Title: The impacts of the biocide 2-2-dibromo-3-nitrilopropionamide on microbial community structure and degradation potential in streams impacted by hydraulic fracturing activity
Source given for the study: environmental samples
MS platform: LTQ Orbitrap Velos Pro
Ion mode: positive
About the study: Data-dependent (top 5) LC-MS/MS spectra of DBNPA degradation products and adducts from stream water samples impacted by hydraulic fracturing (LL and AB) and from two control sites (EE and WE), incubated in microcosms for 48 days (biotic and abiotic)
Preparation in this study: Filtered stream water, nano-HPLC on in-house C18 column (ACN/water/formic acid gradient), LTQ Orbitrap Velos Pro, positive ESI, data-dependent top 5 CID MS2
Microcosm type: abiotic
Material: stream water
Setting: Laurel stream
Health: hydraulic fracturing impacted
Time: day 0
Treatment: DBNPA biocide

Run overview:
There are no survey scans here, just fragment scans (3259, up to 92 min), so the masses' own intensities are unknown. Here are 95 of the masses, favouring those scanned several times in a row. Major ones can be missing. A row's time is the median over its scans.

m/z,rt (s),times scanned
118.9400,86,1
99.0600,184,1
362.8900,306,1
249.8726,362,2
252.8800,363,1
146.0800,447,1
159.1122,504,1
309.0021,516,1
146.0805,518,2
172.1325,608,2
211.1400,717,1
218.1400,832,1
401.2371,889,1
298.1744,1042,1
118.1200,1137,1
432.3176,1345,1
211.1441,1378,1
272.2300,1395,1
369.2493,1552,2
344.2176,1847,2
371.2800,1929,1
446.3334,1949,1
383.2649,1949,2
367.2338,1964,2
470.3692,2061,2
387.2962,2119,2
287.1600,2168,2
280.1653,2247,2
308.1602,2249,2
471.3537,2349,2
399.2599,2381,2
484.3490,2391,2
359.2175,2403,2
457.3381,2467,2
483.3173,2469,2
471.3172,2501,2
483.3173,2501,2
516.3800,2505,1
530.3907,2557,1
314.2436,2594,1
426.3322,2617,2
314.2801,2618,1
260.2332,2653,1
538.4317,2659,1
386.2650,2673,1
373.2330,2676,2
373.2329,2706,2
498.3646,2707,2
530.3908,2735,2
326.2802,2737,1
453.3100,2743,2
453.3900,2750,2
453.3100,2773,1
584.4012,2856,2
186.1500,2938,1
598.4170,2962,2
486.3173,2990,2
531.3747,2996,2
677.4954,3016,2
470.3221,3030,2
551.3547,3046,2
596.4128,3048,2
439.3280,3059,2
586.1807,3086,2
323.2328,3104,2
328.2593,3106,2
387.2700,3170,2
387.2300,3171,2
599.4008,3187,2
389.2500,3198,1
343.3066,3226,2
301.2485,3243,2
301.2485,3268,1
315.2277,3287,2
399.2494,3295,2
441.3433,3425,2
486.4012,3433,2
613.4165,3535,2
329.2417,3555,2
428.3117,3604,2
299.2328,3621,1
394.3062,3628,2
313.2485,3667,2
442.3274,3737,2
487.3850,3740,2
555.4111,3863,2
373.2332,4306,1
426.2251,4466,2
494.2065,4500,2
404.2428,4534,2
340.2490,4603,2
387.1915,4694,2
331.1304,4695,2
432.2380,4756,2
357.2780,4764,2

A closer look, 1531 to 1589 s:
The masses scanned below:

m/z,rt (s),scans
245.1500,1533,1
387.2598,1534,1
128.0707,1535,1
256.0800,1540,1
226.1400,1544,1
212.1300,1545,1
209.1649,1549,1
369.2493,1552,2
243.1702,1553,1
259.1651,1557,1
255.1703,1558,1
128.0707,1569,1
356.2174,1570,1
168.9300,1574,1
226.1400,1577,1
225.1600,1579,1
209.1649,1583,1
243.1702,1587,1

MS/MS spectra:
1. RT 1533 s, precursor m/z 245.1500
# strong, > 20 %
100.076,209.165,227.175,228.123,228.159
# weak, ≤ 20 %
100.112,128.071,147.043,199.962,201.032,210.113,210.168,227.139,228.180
Tentative composition C11H21N2O4+.
Fragment ions: 100.076 C5H10NO+ loss of C6H11NO3; 128.071 C6H10NO2+ loss of C5H11NO2; 210.113 C11H16NO3+ loss of H2O + NH3; 227.139 C11H19N2O3+ loss of H2O; 228.123 C11H18NO4+ loss of NH3

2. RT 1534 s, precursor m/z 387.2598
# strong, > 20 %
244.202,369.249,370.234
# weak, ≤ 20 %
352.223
C18H35N4O5+; most likely C18H34N4O5 as [M+H]+. No structure assigned. Class: Carboxylic acids and derivatives.
Fragment ions: 244.202 C12H26N3O2+ loss of C6H9NO3; 369.249 C18H33N4O4+ loss of H2O; 370.234 C18H32N3O5+ loss of NH3

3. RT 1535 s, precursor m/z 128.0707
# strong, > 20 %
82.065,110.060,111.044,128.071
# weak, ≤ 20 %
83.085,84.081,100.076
The ion is C6H10NO2+.
Fragment ions: 82.065 C5H8N+ loss of CH2O2; 100.076 C5H10NO+ loss of CO; 110.060 C6H8NO+ loss of H2O; 111.044 C6H7O2+ loss of NH3; 128.071 C6H10NO2+ (precursor)

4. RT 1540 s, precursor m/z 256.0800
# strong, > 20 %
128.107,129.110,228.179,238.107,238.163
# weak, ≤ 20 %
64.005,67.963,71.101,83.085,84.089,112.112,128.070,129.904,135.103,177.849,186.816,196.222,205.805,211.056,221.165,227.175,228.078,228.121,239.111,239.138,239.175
By mass alone: 83.085 C6H11+.

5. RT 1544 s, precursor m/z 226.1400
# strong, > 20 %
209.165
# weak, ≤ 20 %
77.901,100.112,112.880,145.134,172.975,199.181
By mass alone: 100.112 C6H14N+.

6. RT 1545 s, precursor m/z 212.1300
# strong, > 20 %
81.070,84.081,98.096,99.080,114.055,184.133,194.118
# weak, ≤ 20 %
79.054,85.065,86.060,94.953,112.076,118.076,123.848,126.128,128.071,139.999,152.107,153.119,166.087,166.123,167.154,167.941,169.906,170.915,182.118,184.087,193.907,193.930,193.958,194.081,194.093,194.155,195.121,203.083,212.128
By mass alone: 114.055 C5H8NO2+, 98.096 C6H12N+, 86.060 C4H8NO+, 84.081 C5H10N+, 81.070 C6H9+.

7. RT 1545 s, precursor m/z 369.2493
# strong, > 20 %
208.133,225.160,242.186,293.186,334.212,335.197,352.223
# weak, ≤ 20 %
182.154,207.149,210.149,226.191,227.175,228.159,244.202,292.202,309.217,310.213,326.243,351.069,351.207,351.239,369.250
C18H33N4O4+; most likely C18H32N4O4 as [M+H]+. No structure assigned.
Fragment ions: 208.133 C12H18NO2+ loss of C6H15N3O2; 210.149 C12H20NO2+ loss of C6H13N3O2; 225.160 C12H21N2O2+ loss of C6H12N2O2; 227.175 C12H23N2O2+ loss of C6H10N2O2; 228.159 C12H22NO3+ loss of C6H11N3O; 242.186 C12H24N3O2+ loss of C6H9NO2; 244.202 C12H26N3O2+ loss of C6H7NO2; 293.186 C16H25N2O3+ loss of C2H8N2O; 309.217 C17H29N2O3+ loss of CH4N2O; 310.213 C16H28N3O3+ loss of C2H5NO; 326.243 C17H32N3O3+ loss of HNCO; 334.212 C18H28N3O3+ loss of H2O + NH3; 351.239 C18H31N4O3+ loss of H2O; 352.223 C18H30N3O4+ loss of NH3; 369.250 C18H33N4O4+ (precursor)

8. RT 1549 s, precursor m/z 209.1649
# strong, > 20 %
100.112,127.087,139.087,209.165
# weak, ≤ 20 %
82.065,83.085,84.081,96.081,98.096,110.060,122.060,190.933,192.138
C12H21N2O+; most likely C12H20N2O as [M+H]+. No structure assigned.
Fragment ions: 83.085 C6H11+ loss of C6H10N2O; 96.081 C6H10N+ loss of C6H11NO; 100.112 C6H14N+ loss of C6H7NO; 110.060 C6H8NO+ loss of C6H13N; 127.087 C6H11N2O+ loss of C6H10; 139.087 C7H11N2O+ loss of C5H10; 192.138 C12H18NO+ loss of NH3; 209.165 C12H21N2O+ (precursor)

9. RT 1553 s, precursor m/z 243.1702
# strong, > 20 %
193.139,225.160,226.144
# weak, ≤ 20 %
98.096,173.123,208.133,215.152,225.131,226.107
C12H23N2O3+; most likely C12H22N2O3 as [M+H]+. No structure assigned.
Fragment ions: 98.096 C6H12N+ loss of C6H11NO3; 225.160 C12H21N2O2+ loss of H2O; 226.144 C12H20NO3+ loss of NH3
Possible structures for C12H22N2O3 [M+H]+ (probability): NCCCCCCNC(=O)CC=CCC(=O)O (in silico), p=14%; not listed, p=86%

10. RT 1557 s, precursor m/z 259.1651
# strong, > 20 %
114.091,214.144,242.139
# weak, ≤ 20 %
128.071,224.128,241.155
C12H23N2O4+; most likely C12H22N2O4 as [M+H]+. No structure assigned.
Fragment ions: 114.091 C6H12NO+ loss of C6H11NO3; 128.071 C6H10NO2+ loss of C6H13NO2; 214.144 C11H20NO3+ loss of CH3NO; 224.128 C12H18NO3+ loss of H2O + NH3; 241.155 C12H21N2O3+ loss of H2O; 242.139 C12H20NO4+ loss of NH3
Possible structures for C12H22N2O4 [M+H]+ (probability): NC(=O)CCCCC(=O)NCCCCCC(=O)O (in silico), p=12%; not listed, p=88%

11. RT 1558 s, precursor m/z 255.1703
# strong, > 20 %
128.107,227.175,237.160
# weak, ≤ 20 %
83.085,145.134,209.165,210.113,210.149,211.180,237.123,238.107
The ion is C13H23N2O3+.
Fragment ions: 83.085 C6H11+ loss of C7H12N2O3; 128.107 C7H14NO+ loss of C6H9NO2; 227.175 C12H23N2O2+ loss of CO; 237.160 C13H21N2O2+ loss of H2O

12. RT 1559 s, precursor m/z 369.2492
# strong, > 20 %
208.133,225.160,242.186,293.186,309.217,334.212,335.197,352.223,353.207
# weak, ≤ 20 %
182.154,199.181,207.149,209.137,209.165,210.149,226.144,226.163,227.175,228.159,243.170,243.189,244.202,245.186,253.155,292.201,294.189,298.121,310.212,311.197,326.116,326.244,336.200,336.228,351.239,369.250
C18H33N4O4+; most likely C18H32N4O4 as [M+H]+. No structure assigned.
Fragment ions: 182.154 C11H20NO+ loss of C7H13N3O3; 207.149 C12H19N2O+ loss of C6H14N2O3; 208.133 C12H18NO2+ loss of C6H15N3O2; 210.149 C12H20NO2+ loss of C6H13N3O2; 225.160 C12H21N2O2+ loss of C6H12N2O2; 226.144 C12H20NO3+ loss of C6H13N3O; 227.175 C12H23N2O2+ loss of C6H10N2O2; 228.159 C12H22NO3+ loss of C6H11N3O; 242.186 C12H24N3O2+ loss of C6H9NO2; 243.170 C12H23N2O3+ loss of C6H10N2O; 244.202 C12H26N3O2+ loss of C6H7NO2; 293.186 C16H25N2O3+ loss of C2H8N2O; 309.217 C17H29N2O3+ loss of CH4N2O; 310.212 C16H28N3O3+ loss of C2H5NO; 311.197 C16H27N2O4+ loss of C2H6N2; 326.244 C17H32N3O3+ loss of HNCO; 334.212 C18H28N3O3+ loss of H2O + NH3; 351.239 C18H31N4O3+ loss of H2O; 352.223 C18H30N3O4+ loss of NH3; 369.250 C18H33N4O4+ (precursor)

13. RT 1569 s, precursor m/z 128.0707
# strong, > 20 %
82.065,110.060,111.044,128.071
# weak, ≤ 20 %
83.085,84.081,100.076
The ion is C6H10NO2+.
Fragment ions: 82.065 C5H8N+ loss of CH2O2; 100.076 C5H10NO+ loss of CO; 110.060 C6H8NO+ loss of H2O; 111.044 C6H7O2+ loss of NH3; 128.071 C6H10NO2+ (precursor)

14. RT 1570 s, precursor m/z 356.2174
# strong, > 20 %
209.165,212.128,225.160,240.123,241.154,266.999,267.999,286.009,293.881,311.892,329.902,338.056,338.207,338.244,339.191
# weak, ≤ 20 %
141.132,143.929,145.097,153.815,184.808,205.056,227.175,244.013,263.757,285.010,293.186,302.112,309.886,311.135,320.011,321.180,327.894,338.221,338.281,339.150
Tentative composition C17H30N3O5+. Much of the strong signal is not assigned to this ion.

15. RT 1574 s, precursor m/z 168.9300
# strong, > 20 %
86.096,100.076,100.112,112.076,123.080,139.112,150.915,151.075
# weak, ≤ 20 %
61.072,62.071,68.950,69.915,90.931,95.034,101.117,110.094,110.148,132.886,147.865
No confident match or formula.

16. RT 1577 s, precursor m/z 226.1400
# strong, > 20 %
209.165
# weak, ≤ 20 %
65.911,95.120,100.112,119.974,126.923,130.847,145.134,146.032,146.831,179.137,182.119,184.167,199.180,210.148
By mass alone: 100.112 C6H14N+.

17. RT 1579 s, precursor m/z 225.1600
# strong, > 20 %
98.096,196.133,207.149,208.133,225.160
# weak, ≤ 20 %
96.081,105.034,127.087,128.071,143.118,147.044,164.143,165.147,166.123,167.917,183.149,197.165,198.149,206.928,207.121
C12H21N2O2+; most likely C12H20N2O2 as [M+H]+. No structure assigned.
Fragment ions: 98.096 C6H12N+ loss of C6H9NO2; 105.034 C7H5O+; 143.118 C7H15N2O+ loss of C5H6O; 164.143 C11H18N+ loss of CH3NO2; 196.133 C11H18NO2+ loss of CH3N; 197.165 C11H21N2O+ loss of CO; 198.149 C11H20NO2+ loss of HCN; 207.149 C12H19N2O+ loss of H2O; 208.133 C12H18NO2+ loss of NH3; 225.160 C12H21N2O2+ (precursor)

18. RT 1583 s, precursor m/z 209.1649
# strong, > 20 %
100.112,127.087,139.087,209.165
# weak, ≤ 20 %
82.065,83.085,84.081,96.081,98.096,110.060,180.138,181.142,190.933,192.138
C12H21N2O+; most likely C12H20N2O as [M+H]+. No structure assigned.
Fragment ions: 83.085 C6H11+ loss of C6H10N2O; 96.081 C6H10N+ loss of C6H11NO; 100.112 C6H14N+ loss of C6H7NO; 110.060 C6H8NO+ loss of C6H13N; 127.087 C6H11N2O+ loss of C6H10; 139.087 C7H11N2O+ loss of C5H10; 192.138 C12H18NO+ loss of NH3; 209.165 C12H21N2O+ (precursor)

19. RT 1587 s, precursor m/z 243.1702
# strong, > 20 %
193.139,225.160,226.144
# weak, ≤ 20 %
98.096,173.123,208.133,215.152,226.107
C12H23N2O3+; most likely C12H22N2O3 as [M+H]+. No structure assigned.
Fragment ions: 98.096 C6H12N+ loss of C6H11NO3; 225.160 C12H21N2O2+ loss of H2O; 226.144 C12H20NO3+ loss of NH3
Possible structures for C12H22N2O3 [M+H]+ (probability): NCCCCCCNC(=O)CC=CCC(=O)O (in silico), p=14%; not listed, p=86%

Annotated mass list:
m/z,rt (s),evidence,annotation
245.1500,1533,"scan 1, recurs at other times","tentatively C11H21N2O4+ (perhaps background, or a peak's tail)"
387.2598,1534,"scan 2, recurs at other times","probably C18H34N4O5 [M+H]+ (perhaps background, or a peak's tail)"
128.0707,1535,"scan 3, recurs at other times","C6H10NO2+ (perhaps background, or a peak's tail)"
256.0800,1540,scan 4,unknown
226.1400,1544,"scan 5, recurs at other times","unknown (perhaps background, or a peak's tail)"
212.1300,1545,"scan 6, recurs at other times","unknown (perhaps background, or a peak's tail)"
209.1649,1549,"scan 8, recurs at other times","probably C12H20N2O [M+H]+ (perhaps background, or a peak's tail)"
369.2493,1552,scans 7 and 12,probably C18H32N4O4 [M+H]+
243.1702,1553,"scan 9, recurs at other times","probably C12H22N2O3 [M+H]+ (perhaps background, or a peak's tail)"
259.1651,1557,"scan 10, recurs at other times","probably C12H22N2O4 [M+H]+ (perhaps background, or a peak's tail)"
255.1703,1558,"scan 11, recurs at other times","C13H23N2O3+ (perhaps background, or a peak's tail)"
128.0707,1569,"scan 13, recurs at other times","C6H10NO2+ (perhaps background, or a peak's tail)"
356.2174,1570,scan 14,tentatively C17H30N3O5+ (the spectrum may be mixed)
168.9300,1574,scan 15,unknown
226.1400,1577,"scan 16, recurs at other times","unknown (perhaps background, or a peak's tail)"
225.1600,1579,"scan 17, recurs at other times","probably C12H20N2O2 [M+H]+ (perhaps background, or a peak's tail)"
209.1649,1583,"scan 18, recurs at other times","probably C12H20N2O [M+H]+ (perhaps background, or a peak's tail)"
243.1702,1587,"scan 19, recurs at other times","probably C12H22N2O3 [M+H]+ (perhaps background, or a peak's tail)"